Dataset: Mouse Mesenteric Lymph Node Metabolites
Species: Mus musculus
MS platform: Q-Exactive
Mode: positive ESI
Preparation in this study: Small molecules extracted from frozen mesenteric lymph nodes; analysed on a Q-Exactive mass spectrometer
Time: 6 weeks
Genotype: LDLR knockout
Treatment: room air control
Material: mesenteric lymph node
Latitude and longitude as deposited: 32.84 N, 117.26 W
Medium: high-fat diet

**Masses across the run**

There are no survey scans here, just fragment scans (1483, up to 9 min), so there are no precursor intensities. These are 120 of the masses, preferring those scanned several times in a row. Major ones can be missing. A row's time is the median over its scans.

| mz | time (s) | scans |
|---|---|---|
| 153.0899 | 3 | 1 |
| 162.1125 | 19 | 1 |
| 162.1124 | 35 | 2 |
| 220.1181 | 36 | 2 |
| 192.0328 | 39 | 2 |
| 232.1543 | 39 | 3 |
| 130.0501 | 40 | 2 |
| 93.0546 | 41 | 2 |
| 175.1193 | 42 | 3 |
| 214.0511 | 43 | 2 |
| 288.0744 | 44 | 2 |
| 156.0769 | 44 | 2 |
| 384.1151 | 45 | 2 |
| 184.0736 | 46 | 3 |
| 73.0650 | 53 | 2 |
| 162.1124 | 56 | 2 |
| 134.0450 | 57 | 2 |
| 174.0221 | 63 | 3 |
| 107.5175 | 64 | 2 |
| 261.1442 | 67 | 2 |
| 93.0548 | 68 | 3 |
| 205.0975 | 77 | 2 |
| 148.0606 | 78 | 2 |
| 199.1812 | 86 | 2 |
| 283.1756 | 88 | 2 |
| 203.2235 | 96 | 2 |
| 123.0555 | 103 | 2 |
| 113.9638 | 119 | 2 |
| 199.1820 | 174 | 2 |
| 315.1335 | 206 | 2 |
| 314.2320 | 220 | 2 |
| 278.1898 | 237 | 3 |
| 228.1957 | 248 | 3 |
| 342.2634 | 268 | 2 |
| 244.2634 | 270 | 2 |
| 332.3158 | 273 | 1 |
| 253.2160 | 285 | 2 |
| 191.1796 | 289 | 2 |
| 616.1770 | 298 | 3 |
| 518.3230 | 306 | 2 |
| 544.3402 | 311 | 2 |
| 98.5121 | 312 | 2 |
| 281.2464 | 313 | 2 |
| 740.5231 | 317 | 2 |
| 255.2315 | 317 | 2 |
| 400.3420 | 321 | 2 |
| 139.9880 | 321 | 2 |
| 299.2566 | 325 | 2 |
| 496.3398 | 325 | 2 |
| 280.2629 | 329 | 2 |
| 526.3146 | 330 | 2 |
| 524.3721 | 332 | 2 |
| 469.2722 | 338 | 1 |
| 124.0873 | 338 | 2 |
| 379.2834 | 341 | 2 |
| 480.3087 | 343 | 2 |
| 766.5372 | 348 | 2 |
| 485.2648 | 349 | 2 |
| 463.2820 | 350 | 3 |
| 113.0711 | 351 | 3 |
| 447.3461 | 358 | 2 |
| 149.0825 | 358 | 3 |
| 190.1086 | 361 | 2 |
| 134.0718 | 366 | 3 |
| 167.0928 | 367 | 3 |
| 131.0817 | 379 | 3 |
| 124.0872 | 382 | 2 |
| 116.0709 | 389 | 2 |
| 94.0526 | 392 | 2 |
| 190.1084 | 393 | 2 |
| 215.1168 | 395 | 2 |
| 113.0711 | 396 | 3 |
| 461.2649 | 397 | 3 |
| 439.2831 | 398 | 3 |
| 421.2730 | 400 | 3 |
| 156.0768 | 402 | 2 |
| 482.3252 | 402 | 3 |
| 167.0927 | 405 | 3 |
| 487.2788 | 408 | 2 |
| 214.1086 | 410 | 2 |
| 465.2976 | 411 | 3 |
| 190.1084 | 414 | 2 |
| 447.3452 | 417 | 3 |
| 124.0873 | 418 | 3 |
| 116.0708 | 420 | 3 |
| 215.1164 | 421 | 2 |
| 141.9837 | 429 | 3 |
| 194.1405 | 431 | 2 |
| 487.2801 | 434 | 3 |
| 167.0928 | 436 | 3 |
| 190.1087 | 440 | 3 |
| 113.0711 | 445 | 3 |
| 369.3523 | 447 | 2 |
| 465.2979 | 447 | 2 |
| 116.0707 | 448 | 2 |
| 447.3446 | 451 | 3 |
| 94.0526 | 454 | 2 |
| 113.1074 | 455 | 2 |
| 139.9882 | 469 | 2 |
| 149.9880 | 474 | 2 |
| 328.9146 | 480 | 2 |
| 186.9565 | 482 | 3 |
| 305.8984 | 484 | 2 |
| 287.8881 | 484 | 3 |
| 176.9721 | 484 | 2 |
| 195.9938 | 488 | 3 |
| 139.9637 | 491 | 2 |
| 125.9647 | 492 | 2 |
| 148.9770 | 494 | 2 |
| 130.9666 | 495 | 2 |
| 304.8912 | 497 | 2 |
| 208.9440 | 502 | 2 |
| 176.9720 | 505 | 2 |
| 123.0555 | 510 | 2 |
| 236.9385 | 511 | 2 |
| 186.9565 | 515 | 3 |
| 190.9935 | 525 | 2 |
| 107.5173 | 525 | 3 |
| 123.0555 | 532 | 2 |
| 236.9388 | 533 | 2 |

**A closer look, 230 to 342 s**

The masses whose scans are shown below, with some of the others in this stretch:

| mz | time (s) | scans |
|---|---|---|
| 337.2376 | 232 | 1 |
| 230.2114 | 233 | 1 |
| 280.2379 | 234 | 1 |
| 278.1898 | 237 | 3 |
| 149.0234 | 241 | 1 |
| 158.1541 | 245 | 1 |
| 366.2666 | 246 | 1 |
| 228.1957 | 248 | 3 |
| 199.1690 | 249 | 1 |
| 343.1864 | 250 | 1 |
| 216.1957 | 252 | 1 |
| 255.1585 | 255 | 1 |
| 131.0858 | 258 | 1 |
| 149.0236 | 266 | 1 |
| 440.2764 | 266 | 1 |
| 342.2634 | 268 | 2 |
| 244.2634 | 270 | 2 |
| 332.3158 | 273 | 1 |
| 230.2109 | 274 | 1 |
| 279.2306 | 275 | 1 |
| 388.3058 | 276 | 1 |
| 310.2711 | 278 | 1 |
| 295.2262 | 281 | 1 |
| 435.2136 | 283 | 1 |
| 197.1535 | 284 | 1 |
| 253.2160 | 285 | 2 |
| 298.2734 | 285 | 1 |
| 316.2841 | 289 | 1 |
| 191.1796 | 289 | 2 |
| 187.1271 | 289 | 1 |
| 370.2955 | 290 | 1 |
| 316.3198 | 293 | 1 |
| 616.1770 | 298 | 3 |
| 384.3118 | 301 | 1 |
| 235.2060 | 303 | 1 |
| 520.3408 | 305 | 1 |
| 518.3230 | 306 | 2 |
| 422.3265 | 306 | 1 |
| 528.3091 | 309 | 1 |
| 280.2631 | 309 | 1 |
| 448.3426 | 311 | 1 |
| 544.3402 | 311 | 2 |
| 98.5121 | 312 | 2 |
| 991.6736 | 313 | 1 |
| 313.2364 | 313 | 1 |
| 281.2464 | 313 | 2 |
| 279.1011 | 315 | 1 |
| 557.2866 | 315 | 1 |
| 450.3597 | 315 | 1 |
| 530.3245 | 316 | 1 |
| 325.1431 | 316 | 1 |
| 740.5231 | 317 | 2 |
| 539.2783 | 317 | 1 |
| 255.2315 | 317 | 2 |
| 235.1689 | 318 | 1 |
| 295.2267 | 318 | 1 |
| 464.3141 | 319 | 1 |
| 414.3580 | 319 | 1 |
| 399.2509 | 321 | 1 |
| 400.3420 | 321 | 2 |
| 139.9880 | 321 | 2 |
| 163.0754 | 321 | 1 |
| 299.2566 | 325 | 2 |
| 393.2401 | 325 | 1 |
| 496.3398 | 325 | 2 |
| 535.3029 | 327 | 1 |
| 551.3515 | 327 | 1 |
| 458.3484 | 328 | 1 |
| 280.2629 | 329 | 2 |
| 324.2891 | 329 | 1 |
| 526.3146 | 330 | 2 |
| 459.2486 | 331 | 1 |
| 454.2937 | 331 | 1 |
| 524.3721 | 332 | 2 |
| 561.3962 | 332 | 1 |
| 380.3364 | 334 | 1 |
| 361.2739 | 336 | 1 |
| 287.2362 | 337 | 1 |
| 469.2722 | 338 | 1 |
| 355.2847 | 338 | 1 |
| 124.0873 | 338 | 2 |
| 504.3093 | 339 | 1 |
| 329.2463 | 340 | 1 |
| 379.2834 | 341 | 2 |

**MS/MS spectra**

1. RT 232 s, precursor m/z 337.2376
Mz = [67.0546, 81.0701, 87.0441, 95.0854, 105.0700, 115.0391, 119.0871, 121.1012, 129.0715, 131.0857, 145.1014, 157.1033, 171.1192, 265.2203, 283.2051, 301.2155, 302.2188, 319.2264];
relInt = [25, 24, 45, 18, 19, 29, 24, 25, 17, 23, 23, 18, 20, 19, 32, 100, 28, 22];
The ion is C20H33O4+. Estimated probability 1.00.
Fragment ions:
- 67.0546: C5H7+
- 81.0701: C6H9+
- 87.0441: C4H7O2+
- 95.0854: C7H11+
- 105.0700: C8H9+
- 115.0391: C5H7O3+
- 121.1012: C9H13+
- 131.0857: C10H11+
- 145.1014: C11H13+
- 283.2051: C20H27O+ (loss of 3 H2O)
- 301.2155: C20H29O2+ (loss of 2 H2O)
- 319.2264: C20H31O3+ (loss of H2O)

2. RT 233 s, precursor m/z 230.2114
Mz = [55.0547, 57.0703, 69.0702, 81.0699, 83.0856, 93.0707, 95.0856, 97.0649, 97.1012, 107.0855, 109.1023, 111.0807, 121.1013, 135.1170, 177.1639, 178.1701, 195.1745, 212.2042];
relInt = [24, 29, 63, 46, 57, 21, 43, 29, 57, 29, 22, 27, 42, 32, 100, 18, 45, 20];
The ion is C13H28NO2+. Estimated probability 0.99.
Fragment ions:
- 55.0547: C4H7+
- 57.0703: C4H9+
- 69.0702: C5H9+
- 81.0699: C6H9+
- 83.0856: C6H11+
- 93.0707: C7H9+
- 95.0856: C7H11+
- 97.0649: C6H9O+
- 97.1012: C7H13+
- 107.0855: C8H11+
- 109.1023: C8H13+
- 111.0807: C7H11O+
- 121.1013: C9H13+
- 135.1170: C10H15+
- 177.1639: C13H21+ (loss of 2 H2O + NH3)
- 195.1745: C13H23O+ (loss of H2O + NH3)

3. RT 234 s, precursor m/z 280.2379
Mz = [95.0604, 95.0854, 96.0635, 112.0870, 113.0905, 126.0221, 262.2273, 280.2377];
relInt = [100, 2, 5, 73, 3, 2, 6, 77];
C16H30N3O+; most likely C16H29N3O as [M+H]+. No structure assigned. Estimated probability 0.99.
Fragment ions:
- 95.0604: C5H7N2+
- 112.0870: C5H10N3+
- 262.2273: C16H28N3+ (loss of H2O)
- 280.2377: C16H30N3O+ (precursor)

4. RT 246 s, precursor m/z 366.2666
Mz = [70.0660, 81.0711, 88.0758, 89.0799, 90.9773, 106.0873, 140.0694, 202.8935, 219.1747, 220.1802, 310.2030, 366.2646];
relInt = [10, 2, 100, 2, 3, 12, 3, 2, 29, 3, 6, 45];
C21H36NO4+; most likely C21H35NO4 as [M+H]+. No structure assigned. Estimated probability 0.99.
Chance of each structure for C21H35NO4 [M+H]+:
- CC(C)(C)c1cc(CCC(=O)N(CCO)CCO)cc(C(C)(C)C)c1O (17%)
- CC(C)(C)c1cc(CCC(=O)OCCNCCO)cc(C(C)(C)C)c1O (in silico) (13%)
- not listed (70%)
Fragment ions:
- 70.0660: C4H8N+
- 88.0758: C4H10NO+
- 106.0873: C4H12NO2+
- 219.1747: C15H23O+
- 310.2030: C17H28NO4+ (loss of C4H8)
- 366.2646: C21H36NO4+ (precursor)

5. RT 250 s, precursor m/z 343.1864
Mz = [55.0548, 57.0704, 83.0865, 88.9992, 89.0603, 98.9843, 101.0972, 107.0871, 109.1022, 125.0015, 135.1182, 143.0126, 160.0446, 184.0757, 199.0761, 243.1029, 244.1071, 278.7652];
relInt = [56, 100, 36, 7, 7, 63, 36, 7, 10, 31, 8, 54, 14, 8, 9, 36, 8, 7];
C14H32O7P+; most likely C14H31O7P as [M+H]+. No structure assigned. Estimated probability 0.95.
Fragment ions:
- 55.0548: C4H7+
- 57.0704: C4H9+
- 83.0865: C6H11+
- 89.0603: C4H9O2+
- 98.9843: H4O4P+
- 101.0972: C6H13O+
- 109.1022: C8H13+

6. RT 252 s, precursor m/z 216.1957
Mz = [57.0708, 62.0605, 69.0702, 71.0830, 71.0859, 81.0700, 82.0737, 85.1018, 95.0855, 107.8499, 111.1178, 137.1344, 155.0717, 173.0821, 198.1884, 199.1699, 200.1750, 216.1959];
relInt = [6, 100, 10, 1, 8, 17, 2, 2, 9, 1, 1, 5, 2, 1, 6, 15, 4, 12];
[M+H]+ of C12H25NO2; best candidate, uncertain: NAE 10:0, CCCCCCCCCC(=O)NCCO. Estimated probability 0.64. Class: Organonitrogen compounds.
Chance of each structure for C12H25NO2 [M+H]+:
- NAE 10:0, CCCCCCCCCC(=O)NCCO (64%)
- 1-(2-hydroxyethylamino)dec-1-en-2-ol, CCCCCCCCC(O)=CNCCO (3%)
- not listed (33%)
Fragment ions:
- 57.0708: C4H9+
- 62.0605: C2H8NO+
- 69.0702: C5H9+
- 71.0859: C5H11+
- 81.0700: C6H9+
- 95.0855: C7H11+
- 199.1699: C12H23O2+ (loss of NH3)
- 216.1959: C12H26NO2+ (precursor)

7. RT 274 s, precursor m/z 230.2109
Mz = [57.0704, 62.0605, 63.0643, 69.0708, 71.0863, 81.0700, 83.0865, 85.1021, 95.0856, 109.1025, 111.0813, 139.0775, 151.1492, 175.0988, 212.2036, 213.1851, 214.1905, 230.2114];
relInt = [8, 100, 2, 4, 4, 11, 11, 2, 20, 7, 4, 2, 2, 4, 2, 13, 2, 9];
[M+H]+ of C13H27NO2; a weak lead is N-(2-hydroxyethyl)undecanamide, CCCCCCCCCCC(=O)NCCO or something close to it. Estimated probability 0.50.
Fragment ions:
- 57.0704: C4H9+
- 62.0605: C2H8NO+
- 69.0708: C5H9+
- 81.0700: C6H9+
- 83.0865: C6H11+
- 95.0856: C7H11+
- 213.1851: C13H25O2+ (loss of NH3)
- 230.2114: C13H28NO2+ (precursor)

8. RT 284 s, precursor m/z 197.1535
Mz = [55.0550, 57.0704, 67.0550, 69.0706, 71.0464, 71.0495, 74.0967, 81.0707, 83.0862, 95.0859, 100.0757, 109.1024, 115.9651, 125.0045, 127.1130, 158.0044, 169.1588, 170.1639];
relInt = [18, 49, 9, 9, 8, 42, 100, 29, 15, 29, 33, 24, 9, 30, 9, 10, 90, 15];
The ion is C12H21O2+. Estimated probability 0.98.
Chance of each structure for C12H20O2 [M+H]+:
- Isobornyl acetate, CC(=O)OC1CC2CCC1(C)C2(C)C (16%)
- fenchyl acetate, CC(=O)OC1C2(C)CCC(C2)C1(C)C (8%)
- not listed (76%)
Fragment ions:
- 55.0550: C4H7+
- 57.0704: C4H9+
- 67.0550: C5H7+
- 69.0706: C5H9+
- 71.0495: C4H7O+
- 81.0707: C6H9+
- 83.0862: C6H11+
- 95.0859: C7H11+
- 127.1130: C8H15O+ (loss of C4H6O)
- 169.1588: C11H21O+ (loss of CO)

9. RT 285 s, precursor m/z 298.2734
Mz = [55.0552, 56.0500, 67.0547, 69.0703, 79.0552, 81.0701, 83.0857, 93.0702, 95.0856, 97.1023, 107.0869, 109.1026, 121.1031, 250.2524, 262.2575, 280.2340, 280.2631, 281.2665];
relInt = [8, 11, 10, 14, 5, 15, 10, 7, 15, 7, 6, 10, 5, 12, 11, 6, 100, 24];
Tentatively the lipid SPB 18:2;O2 (C18H35NO2, [M+H]+). Estimated probability 0.58.
Fragment ions:
- 55.0552: C4H7+
- 56.0500: C3H6N+
- 67.0547: C5H7+
- 69.0703: C5H9+
- 79.0552: C6H7+
- 81.0701: C6H9+
- 83.0857: C6H11+
- 93.0702: C7H9+
- 95.0856: C7H11+
- 97.1023: C7H13+
- 250.2524: C17H32N+ (loss of CH4O2)
- 280.2631: C18H34NO+ (loss of H2O)

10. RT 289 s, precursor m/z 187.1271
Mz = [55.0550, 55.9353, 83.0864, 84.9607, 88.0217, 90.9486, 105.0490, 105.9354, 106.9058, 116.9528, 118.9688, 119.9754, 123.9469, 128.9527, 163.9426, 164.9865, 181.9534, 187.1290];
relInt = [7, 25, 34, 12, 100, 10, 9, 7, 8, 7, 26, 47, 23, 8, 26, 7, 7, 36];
Ion formula probably C9H19N2S+. The call may need more than this one scan.

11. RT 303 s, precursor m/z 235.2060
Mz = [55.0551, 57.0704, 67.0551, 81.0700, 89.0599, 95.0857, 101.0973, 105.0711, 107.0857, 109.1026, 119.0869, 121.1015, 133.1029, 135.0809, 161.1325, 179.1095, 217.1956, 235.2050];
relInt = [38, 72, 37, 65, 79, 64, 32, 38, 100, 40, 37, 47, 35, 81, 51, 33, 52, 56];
The ion is C16H27O+. Estimated probability 0.99.
Fragment ions:
- 55.0551: C4H7+
- 57.0704: C4H9+
- 67.0551: C5H7+
- 81.0700: C6H9+
- 95.0857: C7H11+
- 101.0973: C6H13O+
- 107.0857: C8H11+
- 121.1015: C9H13+
- 135.0809: C9H11O+
- 161.1325: C12H17+ (loss of C4H10O)
- 217.1956: C16H25+ (loss of H2O)
- 235.2050: C16H27O+ (precursor)

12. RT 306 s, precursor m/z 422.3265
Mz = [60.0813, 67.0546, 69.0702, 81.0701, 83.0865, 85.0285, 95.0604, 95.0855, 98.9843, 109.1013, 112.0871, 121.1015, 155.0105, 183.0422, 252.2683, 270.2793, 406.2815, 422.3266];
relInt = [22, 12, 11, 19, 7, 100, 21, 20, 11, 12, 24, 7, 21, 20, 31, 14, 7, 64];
The ion is C25H44NO4+. Estimated probability 1.00.
Fragment ions:
- 60.0813: C3H10N+
- 67.0546: C5H7+
- 69.0702: C5H9+
- 81.0701: C6H9+
- 83.0865: C6H11+
- 85.0285: C4H5O2+
- 95.0855: C7H11+
- 109.1013: C8H13+
- 121.1015: C9H13+
- 252.2683: C17H34N+
- 270.2793: C17H36NO+
- 422.3266: C25H44NO4+ (precursor)

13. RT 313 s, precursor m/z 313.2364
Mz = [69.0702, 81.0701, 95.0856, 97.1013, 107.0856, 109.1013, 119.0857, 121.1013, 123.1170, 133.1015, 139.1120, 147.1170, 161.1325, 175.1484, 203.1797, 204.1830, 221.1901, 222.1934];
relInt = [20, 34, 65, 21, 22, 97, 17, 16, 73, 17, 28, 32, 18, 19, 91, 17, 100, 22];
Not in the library, but it fragments like MG 18:2 offset by -42.0470 = -C3H6. Ion C18H33O4+, neutral C18H32O4. Treat the relationship as a lead only.
Fragment ions:
- 69.0702: C5H9+
- 81.0701: C6H9+
- 95.0856: C7H11+
- 97.1013: C7H13+
- 107.0856: C8H11+
- 109.1013: C8H13+
- 119.0857: C9H11+
- 121.1013: C9H13+
- 123.1170: C9H15+
- 133.1015: C10H13+
- 139.1120: C9H15O+
- 147.1170: C11H15+
- 161.1325: C12H17+
- 203.1797: C15H23+
- 221.1901: C15H25O+ (loss of C3H8O3)

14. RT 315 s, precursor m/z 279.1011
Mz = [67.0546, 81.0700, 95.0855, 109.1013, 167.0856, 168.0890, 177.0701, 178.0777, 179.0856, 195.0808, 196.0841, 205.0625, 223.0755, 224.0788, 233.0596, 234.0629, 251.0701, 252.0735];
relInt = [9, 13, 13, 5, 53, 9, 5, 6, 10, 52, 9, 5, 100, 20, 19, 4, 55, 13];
C18H15O3+; most likely C18H14O3 as [M+H]+. No structure assigned. Estimated probability 0.96.
Chance of each structure for C18H14O3 [M+H]+:
- 2-ethoxy-3-phenylnaphthalene-1,4-dione, CCOC1=C(c2ccccc2)C(=O)c2ccccc2C1=O (34%)
- 2-ethoxy-6-phenylnaphthalene-1,4-dione, CCOC1=CC(=O)c2cc(-c3ccccc3)ccc2C1=O (12%)
- 2-(4-ethoxyphenyl)naphthalene-1,4-dione, CCOc1ccc(C2=CC(=O)c3ccccc3C2=O)cc1 (5%)
- 2-ethoxy-5-phenylnaphthalene-1,4-dione, CCOC1=CC(=O)c2c(cccc2-c2ccccc2)C1=O (3%)
- not listed (46%)
Fragment ions:
- 67.0546: C5H7+
- 81.0700: C6H9+
- 167.0856: C13H11+
- 177.0701: C14H9+
- 179.0856: C14H11+
- 195.0808: C14H11O+ (loss of C4H4O2)
- 223.0755: C15H11O2+ (loss of C3H4O)
- 233.0596: C16H9O2+ (loss of C2H6O)
- 251.0701: C16H11O3+ (loss of C2H4)

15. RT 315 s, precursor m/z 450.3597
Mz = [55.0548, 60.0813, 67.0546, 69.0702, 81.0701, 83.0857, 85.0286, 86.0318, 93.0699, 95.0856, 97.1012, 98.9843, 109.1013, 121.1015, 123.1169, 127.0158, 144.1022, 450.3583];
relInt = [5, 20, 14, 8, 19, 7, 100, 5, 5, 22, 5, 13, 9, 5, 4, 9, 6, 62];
The ion is C27H48NO4+. Estimated probability 1.00.
Fragment ions:
- 55.0548: C4H7+
- 60.0813: C3H10N+
- 67.0546: C5H7+
- 69.0702: C5H9+
- 81.0701: C6H9+
- 83.0857: C6H11+
- 85.0286: C4H5O2+
- 93.0699: C7H9+
- 95.0856: C7H11+
- 97.1012: C7H13+
- 109.1013: C8H13+
- 121.1015: C9H13+
- 123.1169: C9H15+
- 144.1022: C7H14NO2+
- 450.3583: C27H48NO4+ (precursor)

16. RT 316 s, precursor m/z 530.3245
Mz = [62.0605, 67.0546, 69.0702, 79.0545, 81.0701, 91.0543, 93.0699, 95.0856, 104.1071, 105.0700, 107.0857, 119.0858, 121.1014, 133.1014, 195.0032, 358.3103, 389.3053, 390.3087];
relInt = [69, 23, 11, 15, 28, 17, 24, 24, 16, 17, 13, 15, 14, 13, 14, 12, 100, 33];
LPE 22:4, C27H48NO7P, [M+H]+; lysophosphatidylethanolamine by its class-specific fragments.
Fragment ions:
- 62.0605: C2H8NO+
- 67.0546: C5H7+
- 69.0702: C5H9+
- 79.0545: C6H7+
- 81.0701: C6H9+
- 91.0543: C7H7+
- 93.0699: C7H9+
- 95.0856: C7H11+
- 105.0700: C8H9+
- 107.0857: C8H11+
- 119.0858: C9H11+
- 121.1014: C9H13+
- 133.1014: C10H13+
- 358.3103: C24H40NO+
- 389.3053: C25H41O3+

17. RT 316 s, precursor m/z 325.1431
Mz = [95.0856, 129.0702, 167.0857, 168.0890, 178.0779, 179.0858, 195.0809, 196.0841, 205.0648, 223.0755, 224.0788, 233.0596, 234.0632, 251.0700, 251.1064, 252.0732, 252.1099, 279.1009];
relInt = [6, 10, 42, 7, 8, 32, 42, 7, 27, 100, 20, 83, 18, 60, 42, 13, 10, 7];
C20H21O4+; most likely C20H20O4 as [M+H]+. No structure assigned. Estimated probability 0.97.
Chance of each structure for C20H20O4 [M+H]+:
- diethyl (E)-2,3-diphenylbut-2-enedioate, CCOC(=O)C(=C(C(=O)OCC)c1ccccc1)c1ccccc1 (34%)
- not listed (66%)
Fragment ions:
- 95.0856: C7H11+
- 129.0702: C10H9+
- 167.0857: C13H11+
- 179.0858: C14H11+
- 195.0809: C14H11O+
- 205.0648: C15H9O+
- 223.0755: C15H11O2+
- 251.0700: C16H11O3+ (loss of C4H10O)
- 251.1064: C17H15O2+ (loss of C3H6O2)
- 279.1009: C18H15O3+ (loss of C2H6O)

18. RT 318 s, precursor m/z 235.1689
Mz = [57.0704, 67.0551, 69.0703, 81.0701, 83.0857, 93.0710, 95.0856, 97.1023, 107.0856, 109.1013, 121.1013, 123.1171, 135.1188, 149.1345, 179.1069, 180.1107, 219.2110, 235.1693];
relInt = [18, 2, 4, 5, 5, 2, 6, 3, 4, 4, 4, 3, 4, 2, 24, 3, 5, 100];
C15H23O2+; most likely C15H22O2 as [M+H]+. No structure assigned. Estimated probability 0.96.
Chance of each structure for C15H22O2 [M+H]+:
- 3,5-Ditert-butyl-4-hydroxybenzaldehyde, CC(C)(C)c1cc(C=O)cc(C(C)(C)C)c1O (22%)
- 3,5-Di-tert-butylsalicylaldehyde, CC(C)(C)c1cc(C=O)c(O)c(C(C)(C)C)c1 (13%)
- 3,5-Di-tert-butylbenzoic acid, CC(C)(C)c1cc(C(=O)O)cc(C(C)(C)C)c1 (4%)
- not listed (61%)
Fragment ions:
- 57.0704: C4H9+
- 67.0551: C5H7+
- 69.0703: C5H9+
- 81.0701: C6H9+
- 83.0857: C6H11+
- 93.0710: C7H9+
- 95.0856: C7H11+
- 97.1023: C7H13+
- 107.0856: C8H11+
- 109.1013: C8H13+
- 121.1013: C9H13+
- 123.1171: C9H15+
- 179.1069: C11H15O2+ (loss of C4H8)
- 235.1693: C15H23O2+ (precursor)

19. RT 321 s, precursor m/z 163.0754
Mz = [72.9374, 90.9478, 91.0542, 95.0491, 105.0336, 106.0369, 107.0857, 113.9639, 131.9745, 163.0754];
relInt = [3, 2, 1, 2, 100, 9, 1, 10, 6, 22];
The ion is C10H11O2+. Estimated probability 0.92.
Fragment ions:
- 105.0336: C7H5O+ (loss of C3H6O)
- 163.0754: C10H11O2+ (precursor)

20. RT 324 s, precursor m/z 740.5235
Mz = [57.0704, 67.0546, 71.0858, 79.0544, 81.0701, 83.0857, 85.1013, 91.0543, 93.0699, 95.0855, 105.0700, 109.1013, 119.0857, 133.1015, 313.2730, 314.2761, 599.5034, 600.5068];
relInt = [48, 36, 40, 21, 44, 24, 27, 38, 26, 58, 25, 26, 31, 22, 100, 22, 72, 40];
The ion is C41H75NO8P+. Estimated probability 1.00.
Fragment ions:
- 57.0704: C4H9+
- 67.0546: C5H7+
- 71.0858: C5H11+
- 79.0544: C6H7+
- 81.0701: C6H9+
- 83.0857: C6H11+
- 85.1013: C6H13+
- 91.0543: C7H7+
- 93.0699: C7H9+
- 95.0855: C7H11+
- 105.0700: C8H9+
- 109.1013: C8H13+
- 119.0857: C9H11+
- 133.1015: C10H13+
- 313.2730: C19H37O3+
- 599.5034: C39H67O4+

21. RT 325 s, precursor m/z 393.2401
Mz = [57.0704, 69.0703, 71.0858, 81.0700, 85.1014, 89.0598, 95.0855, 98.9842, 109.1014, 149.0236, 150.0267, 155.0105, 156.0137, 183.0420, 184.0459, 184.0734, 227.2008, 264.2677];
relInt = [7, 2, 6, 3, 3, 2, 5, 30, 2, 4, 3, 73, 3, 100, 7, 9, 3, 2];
Ion formula probably C19H38O6P+. Estimated probability 0.53.
Chance of each structure for C19H37O6P [M+H]+:
- CPA(16:0/0:0), CCCCCCCCCCCCCCCC(=O)OCC1COP(=O)(O)O1 (10%)
- not listed (90%)
Fragment ions:
- 57.0704: C4H9+
- 71.0858: C5H11+
- 95.0855: C7H11+
- 98.9842: H4O4P+
- 149.0236: C8H5O3+
- 155.0105: C3H8O5P+
- 183.0420: C5H12O5P+

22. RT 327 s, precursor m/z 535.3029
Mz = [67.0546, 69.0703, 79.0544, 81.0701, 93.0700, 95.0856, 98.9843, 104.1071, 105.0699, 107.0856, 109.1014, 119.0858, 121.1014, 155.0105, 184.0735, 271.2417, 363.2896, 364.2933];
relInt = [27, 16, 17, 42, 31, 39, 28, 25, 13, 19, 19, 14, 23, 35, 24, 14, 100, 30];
Small ions: 121.1014 C9H13+, 119.0858 C9H11+, 109.1014 C8H13+, 107.0856 C8H11+, 105.0699 C8H9+, 104.1071 C5H14NO+, 95.0856 C7H11+, 93.0700 C7H9+, 81.0701 C6H9+, 79.0544 C6H7+, 69.0703 C5H9+, 67.0546 C5H7+. Often a marker: 104.1071 (choline); isomers are possible.

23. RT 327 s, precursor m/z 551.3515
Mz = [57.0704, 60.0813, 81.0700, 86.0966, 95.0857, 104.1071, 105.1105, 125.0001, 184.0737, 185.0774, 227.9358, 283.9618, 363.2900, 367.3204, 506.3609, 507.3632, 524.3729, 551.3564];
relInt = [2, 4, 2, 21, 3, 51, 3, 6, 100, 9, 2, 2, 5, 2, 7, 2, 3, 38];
Small ions: 104.1071 C5H14NO+, 86.0966 C5H12N+. Often a marker: 104.1071 (choline); isomers are possible.

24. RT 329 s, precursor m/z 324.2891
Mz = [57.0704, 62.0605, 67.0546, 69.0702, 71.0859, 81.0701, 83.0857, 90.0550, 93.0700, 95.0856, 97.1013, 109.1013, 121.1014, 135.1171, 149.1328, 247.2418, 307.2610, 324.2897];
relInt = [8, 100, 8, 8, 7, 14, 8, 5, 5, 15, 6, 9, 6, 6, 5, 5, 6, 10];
Lipid NAE 18:2 (C20H37NO2, [M+H]+); chains and positions are not fixed. Estimated probability 0.95.
Fragment ions:
- 57.0704: C4H9+
- 62.0605: C2H8NO+
- 67.0546: C5H7+
- 69.0702: C5H9+
- 71.0859: C5H11+
- 81.0701: C6H9+
- 83.0857: C6H11+
- 90.0550: C3H8NO2+
- 93.0700: C7H9+
- 95.0856: C7H11+
- 97.1013: C7H13+
- 109.1013: C8H13+
- 121.1014: C9H13+
- 135.1171: C10H15+
- 149.1328: C11H17+
- 247.2418: C18H31+ (loss of C2H7NO2)
- 324.2897: C20H38NO2+ (precursor)

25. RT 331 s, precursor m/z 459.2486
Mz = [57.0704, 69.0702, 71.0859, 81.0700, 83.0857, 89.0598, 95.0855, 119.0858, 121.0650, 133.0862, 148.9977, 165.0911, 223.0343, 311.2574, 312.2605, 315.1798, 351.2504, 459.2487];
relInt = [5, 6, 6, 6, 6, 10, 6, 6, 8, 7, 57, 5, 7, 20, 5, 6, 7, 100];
C21H41NaO7P+; most likely C21H41O7P as [M+Na]+. No structure assigned. Estimated probability 0.91. Class: Glycerophospholipids.
Chance of each structure for C21H41O7P [M+Na]+:
- CCCCCCC=CCCCCCCCC(=O)OCC(O)COP(=O)(O)OCC (in silico) (19%)
- not listed (81%)
Fragment ions:
- 57.0704: C4H9+
- 69.0702: C5H9+
- 71.0859: C5H11+
- 81.0700: C6H9+
- 83.0857: C6H11+
- 89.0598: C4H9O2+
- 95.0855: C7H11+
- 119.0858: C9H11+
- 121.0650: C8H9O+
- 133.0862: C6H13O3+
- 148.9977: C2H7NaO4P+
- 165.0911: C10H13O2+
- 223.0343: C5H13NaO6P+
- 351.2504: C19H36NaO4+
- 459.2487: C21H41NaO7P+ (precursor)

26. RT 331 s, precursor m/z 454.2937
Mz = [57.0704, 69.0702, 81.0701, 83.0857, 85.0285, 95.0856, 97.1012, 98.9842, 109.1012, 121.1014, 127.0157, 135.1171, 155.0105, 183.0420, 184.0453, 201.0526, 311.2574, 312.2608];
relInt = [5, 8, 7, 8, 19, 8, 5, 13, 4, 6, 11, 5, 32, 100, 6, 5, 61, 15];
Appears at about the same time as scan 25, and together they fit one molecule, C21H41O7P, as [M+Na]+ there and [M+NH4]+ here. That would make the ion C21H45NO7P+.
Chance of each structure for C21H41O7P [M+NH4]+:
- CCCCCCC=CCCCCCCCC(=O)OCC(O)COP(=O)(O)OCC (in silico) (16%)
- CCCCCCC=CCCCCCCCC(=O)OC(CO)COP(=O)(O)OCC (in silico) (3%)
- not listed (81%)
Fragment ions:
- 57.0704: C4H9+
- 69.0702: C5H9+
- 81.0701: C6H9+
- 83.0857: C6H11+
- 85.0285: C4H5O2+
- 95.0856: C7H11+
- 97.1012: C7H13+
- 98.9842: H4O4P+
- 109.1012: C8H13+
- 121.1014: C9H13+
- 127.0157: C2H8O4P+
- 135.1171: C10H15+
- 155.0105: C3H8O5P+
- 183.0420: C5H12O5P+
- 201.0526: C5H14O6P+
- 311.2574: C19H35O3+

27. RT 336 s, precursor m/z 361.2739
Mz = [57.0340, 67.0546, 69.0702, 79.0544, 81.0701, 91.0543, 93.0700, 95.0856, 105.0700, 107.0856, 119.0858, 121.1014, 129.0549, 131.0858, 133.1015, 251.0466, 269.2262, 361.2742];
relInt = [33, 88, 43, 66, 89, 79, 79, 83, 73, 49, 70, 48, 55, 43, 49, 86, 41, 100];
The ion is C23H37O3+. Estimated probability 1.00.
Fragment ions:
- 57.0340: C3H5O+
- 67.0546: C5H7+
- 69.0702: C5H9+
- 79.0544: C6H7+
- 81.0701: C6H9+
- 91.0543: C7H7+
- 93.0700: C7H9+
- 95.0856: C7H11+
- 105.0700: C8H9+
- 107.0856: C8H11+
- 119.0858: C9H11+
- 121.1014: C9H13+
- 129.0549: C6H9O3+
- 131.0858: C10H11+
- 133.1015: C10H13+
- 269.2262: C20H29+ (loss of C3H8O3)
- 361.2742: C23H37O3+ (precursor)

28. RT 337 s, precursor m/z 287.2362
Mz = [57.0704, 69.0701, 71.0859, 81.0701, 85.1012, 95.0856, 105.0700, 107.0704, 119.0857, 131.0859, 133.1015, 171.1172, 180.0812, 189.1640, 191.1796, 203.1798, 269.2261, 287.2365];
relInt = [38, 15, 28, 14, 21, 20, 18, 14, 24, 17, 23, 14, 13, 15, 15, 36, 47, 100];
The ion is C20H31O+. Estimated probability 1.00.
Fragment ions:
- 57.0704: C4H9+
- 69.0701: C5H9+
- 71.0859: C5H11+
- 81.0701: C6H9+
- 85.1012: C6H13+
- 95.0856: C7H11+
- 105.0700: C8H9+
- 119.0857: C9H11+
- 131.0859: C10H11+
- 133.1015: C10H13+
- 171.1172: C13H15+
- 189.1640: C14H21+ (loss of C6H10O)
- 191.1796: C14H23+ (loss of C6H8O)
- 203.1798: C15H23+ (loss of C5H8O)
- 269.2261: C20H29+ (loss of H2O)
- 287.2365: C20H31O+ (precursor)

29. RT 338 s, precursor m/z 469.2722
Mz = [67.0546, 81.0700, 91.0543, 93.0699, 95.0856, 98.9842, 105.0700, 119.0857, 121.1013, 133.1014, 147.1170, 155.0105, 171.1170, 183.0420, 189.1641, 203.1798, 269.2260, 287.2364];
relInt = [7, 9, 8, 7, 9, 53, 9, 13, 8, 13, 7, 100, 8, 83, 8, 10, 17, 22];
The ion is C25H42O6P+. Another ion of the same compound would help confirm this. Estimated probability 0.91.
Fragment ions:
- 67.0546: C5H7+
- 81.0700: C6H9+
- 91.0543: C7H7+
- 93.0699: C7H9+
- 95.0856: C7H11+
- 98.9842: H4O4P+
- 105.0700: C8H9+
- 119.0857: C9H11+
- 121.1013: C9H13+
- 133.1014: C10H13+
- 147.1170: C11H15+
- 155.0105: C3H8O5P+
- 171.1170: C13H15+
- 183.0420: C5H12O5P+
- 189.1641: C14H21+
- 203.1798: C15H23+
- 269.2260: C20H29+
- 287.2364: C20H31O+

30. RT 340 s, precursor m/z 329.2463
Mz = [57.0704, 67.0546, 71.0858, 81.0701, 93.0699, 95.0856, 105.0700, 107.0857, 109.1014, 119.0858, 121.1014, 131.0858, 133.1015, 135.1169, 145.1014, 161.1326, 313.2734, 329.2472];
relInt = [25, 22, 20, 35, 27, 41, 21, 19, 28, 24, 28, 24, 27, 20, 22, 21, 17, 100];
The ion is C22H33O2+. Estimated probability 1.00.
Fragment ions:
- 57.0704: C4H9+
- 67.0546: C5H7+
- 71.0858: C5H11+
- 81.0701: C6H9+
- 93.0699: C7H9+
- 95.0856: C7H11+
- 105.0700: C8H9+
- 107.0857: C8H11+
- 109.1014: C8H13+
- 119.0858: C9H11+
- 121.1014: C9H13+
- 131.0858: C10H11+
- 133.1015: C10H13+
- 135.1169: C10H15+
- 145.1014: C11H13+
- 161.1326: C12H17+
- 329.2472: C22H33O2+ (precursor)

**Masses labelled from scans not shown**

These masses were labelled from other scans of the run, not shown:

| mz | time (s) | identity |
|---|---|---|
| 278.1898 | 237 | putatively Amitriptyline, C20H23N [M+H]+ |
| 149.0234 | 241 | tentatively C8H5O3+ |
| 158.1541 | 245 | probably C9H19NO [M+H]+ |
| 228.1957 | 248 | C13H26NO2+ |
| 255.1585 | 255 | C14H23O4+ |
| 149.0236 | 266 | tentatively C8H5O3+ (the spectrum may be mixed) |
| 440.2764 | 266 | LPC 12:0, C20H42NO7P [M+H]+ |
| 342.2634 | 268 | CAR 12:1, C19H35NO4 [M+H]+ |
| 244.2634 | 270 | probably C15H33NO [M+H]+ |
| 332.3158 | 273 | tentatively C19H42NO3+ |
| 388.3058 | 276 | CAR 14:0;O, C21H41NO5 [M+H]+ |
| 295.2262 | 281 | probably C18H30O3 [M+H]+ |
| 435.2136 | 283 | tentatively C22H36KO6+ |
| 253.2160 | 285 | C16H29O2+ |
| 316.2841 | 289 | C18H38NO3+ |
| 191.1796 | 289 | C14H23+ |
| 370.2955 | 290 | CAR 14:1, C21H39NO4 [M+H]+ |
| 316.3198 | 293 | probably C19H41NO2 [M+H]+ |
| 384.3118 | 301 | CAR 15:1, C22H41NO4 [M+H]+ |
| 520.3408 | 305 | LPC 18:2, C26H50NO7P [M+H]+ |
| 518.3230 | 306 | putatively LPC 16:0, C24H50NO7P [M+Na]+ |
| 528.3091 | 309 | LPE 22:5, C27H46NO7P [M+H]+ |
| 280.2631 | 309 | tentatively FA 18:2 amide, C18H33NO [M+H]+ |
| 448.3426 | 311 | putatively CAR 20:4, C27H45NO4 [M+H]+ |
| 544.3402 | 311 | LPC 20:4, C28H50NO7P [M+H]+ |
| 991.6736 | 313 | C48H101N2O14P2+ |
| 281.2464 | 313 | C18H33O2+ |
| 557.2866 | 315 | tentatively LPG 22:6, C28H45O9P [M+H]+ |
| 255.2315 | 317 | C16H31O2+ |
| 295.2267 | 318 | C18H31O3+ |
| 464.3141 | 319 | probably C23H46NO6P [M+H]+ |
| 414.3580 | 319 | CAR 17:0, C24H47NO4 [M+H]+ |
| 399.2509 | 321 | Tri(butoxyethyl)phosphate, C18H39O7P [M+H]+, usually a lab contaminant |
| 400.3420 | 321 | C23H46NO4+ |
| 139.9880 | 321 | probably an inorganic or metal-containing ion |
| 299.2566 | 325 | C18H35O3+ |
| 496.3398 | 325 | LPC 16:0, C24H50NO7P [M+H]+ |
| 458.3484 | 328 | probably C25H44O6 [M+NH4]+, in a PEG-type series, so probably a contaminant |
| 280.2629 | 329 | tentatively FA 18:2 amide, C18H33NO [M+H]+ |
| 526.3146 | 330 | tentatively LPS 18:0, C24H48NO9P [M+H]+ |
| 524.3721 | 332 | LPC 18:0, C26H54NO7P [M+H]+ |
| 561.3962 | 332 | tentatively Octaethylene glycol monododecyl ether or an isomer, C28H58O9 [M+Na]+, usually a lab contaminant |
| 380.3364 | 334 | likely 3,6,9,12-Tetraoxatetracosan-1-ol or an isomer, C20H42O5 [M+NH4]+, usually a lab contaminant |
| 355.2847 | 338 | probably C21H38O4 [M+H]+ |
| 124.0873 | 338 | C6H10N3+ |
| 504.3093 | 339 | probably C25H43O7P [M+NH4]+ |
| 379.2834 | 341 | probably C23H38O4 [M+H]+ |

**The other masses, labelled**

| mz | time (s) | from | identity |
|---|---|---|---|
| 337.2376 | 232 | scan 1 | C20H33O4+ |
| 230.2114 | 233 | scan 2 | C13H28NO2+ |
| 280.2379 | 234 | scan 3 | probably C16H29N3O [M+H]+ |
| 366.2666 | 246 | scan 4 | probably C21H35NO4 [M+H]+ |
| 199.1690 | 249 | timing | probably [M+H-NH3]+ of the molecule that gives 216.1957 (tentatively NAE 10:0) |
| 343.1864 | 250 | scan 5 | probably C14H31O7P [M+H]+ |
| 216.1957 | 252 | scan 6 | tentatively NAE 10:0, C12H25NO2 [M+H]+ |
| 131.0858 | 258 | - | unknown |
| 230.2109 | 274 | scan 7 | tentatively N-(2-hydroxyethyl)undecanamide or an isomer, C13H27NO2 [M+H]+ |
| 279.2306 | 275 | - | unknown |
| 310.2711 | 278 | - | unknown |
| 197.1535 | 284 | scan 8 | C12H21O2+ |
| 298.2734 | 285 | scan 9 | tentatively SPB 18:2;O2, C18H35NO2 [M+H]+ |
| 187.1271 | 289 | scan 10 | tentatively C9H19N2S+ |
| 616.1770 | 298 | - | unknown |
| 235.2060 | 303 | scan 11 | C16H27O+ |
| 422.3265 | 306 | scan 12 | C25H44NO4+ |
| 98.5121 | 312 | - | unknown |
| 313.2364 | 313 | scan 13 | C18H33O4+ |
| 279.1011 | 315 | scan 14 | probably C18H14O3 [M+H]+ |
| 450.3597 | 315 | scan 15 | C27H48NO4+ |
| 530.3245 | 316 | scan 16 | LPE 22:4, C27H48NO7P [M+H]+ |
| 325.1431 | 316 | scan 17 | probably C20H20O4 [M+H]+ |
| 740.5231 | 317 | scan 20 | C41H75NO8P+ |
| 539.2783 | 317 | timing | probably [M+H-H2O]+ of the molecule that gives 557.2866 (tentatively LPG 22:6) |
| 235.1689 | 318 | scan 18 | probably C15H22O2 [M+H]+ |
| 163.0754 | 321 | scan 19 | C10H11O2+ |
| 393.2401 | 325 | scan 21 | tentatively C19H38O6P+ |
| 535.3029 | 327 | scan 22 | unknown |
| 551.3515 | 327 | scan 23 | unknown |
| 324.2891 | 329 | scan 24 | NAE 18:2, C20H37NO2 [M+H]+ |
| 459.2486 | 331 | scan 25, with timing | probably [M+Na]+ of the molecule that gives 454.2937 (C21H41O7P) |
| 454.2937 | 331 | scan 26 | probably C21H41O7P [M+NH4]+ |
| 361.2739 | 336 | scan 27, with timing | probably [M+H-H2O]+ of the molecule that gives 379.2834 (C23H38O4) |
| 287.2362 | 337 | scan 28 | C20H31O+ |
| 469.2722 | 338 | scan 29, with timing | probably [M+H-H2O]+ of the molecule that gives 504.3093 (C25H43O7P) |
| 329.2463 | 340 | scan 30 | C22H33O2+ |

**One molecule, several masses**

- At 252 s, 2 masses probably come from one molecule, tentatively NAE 10:0 (C12H25NO2): 216.1957 [M+H]+ and 199.1690 [M+H-NH3]+.
- At 315 s, 2 masses probably come from one molecule, tentatively LPG 22:6 (C28H45O9P): 557.2866 [M+H]+ and 539.2783 [M+H-H2O]+.
- At 331 s, 2 masses probably come from one molecule, C21H41O7P: 454.2937 [M+NH4]+ and 459.2486 [M+Na]+.
- At 339 s, 2 masses probably come from one molecule, C25H43O7P: 504.3093 [M+NH4]+ and 469.2722 [M+H-H2O]+.
- At 341 s, 2 masses probably come from one molecule, C23H38O4: 379.2834 [M+H]+ and 361.2739 [M+H-H2O]+.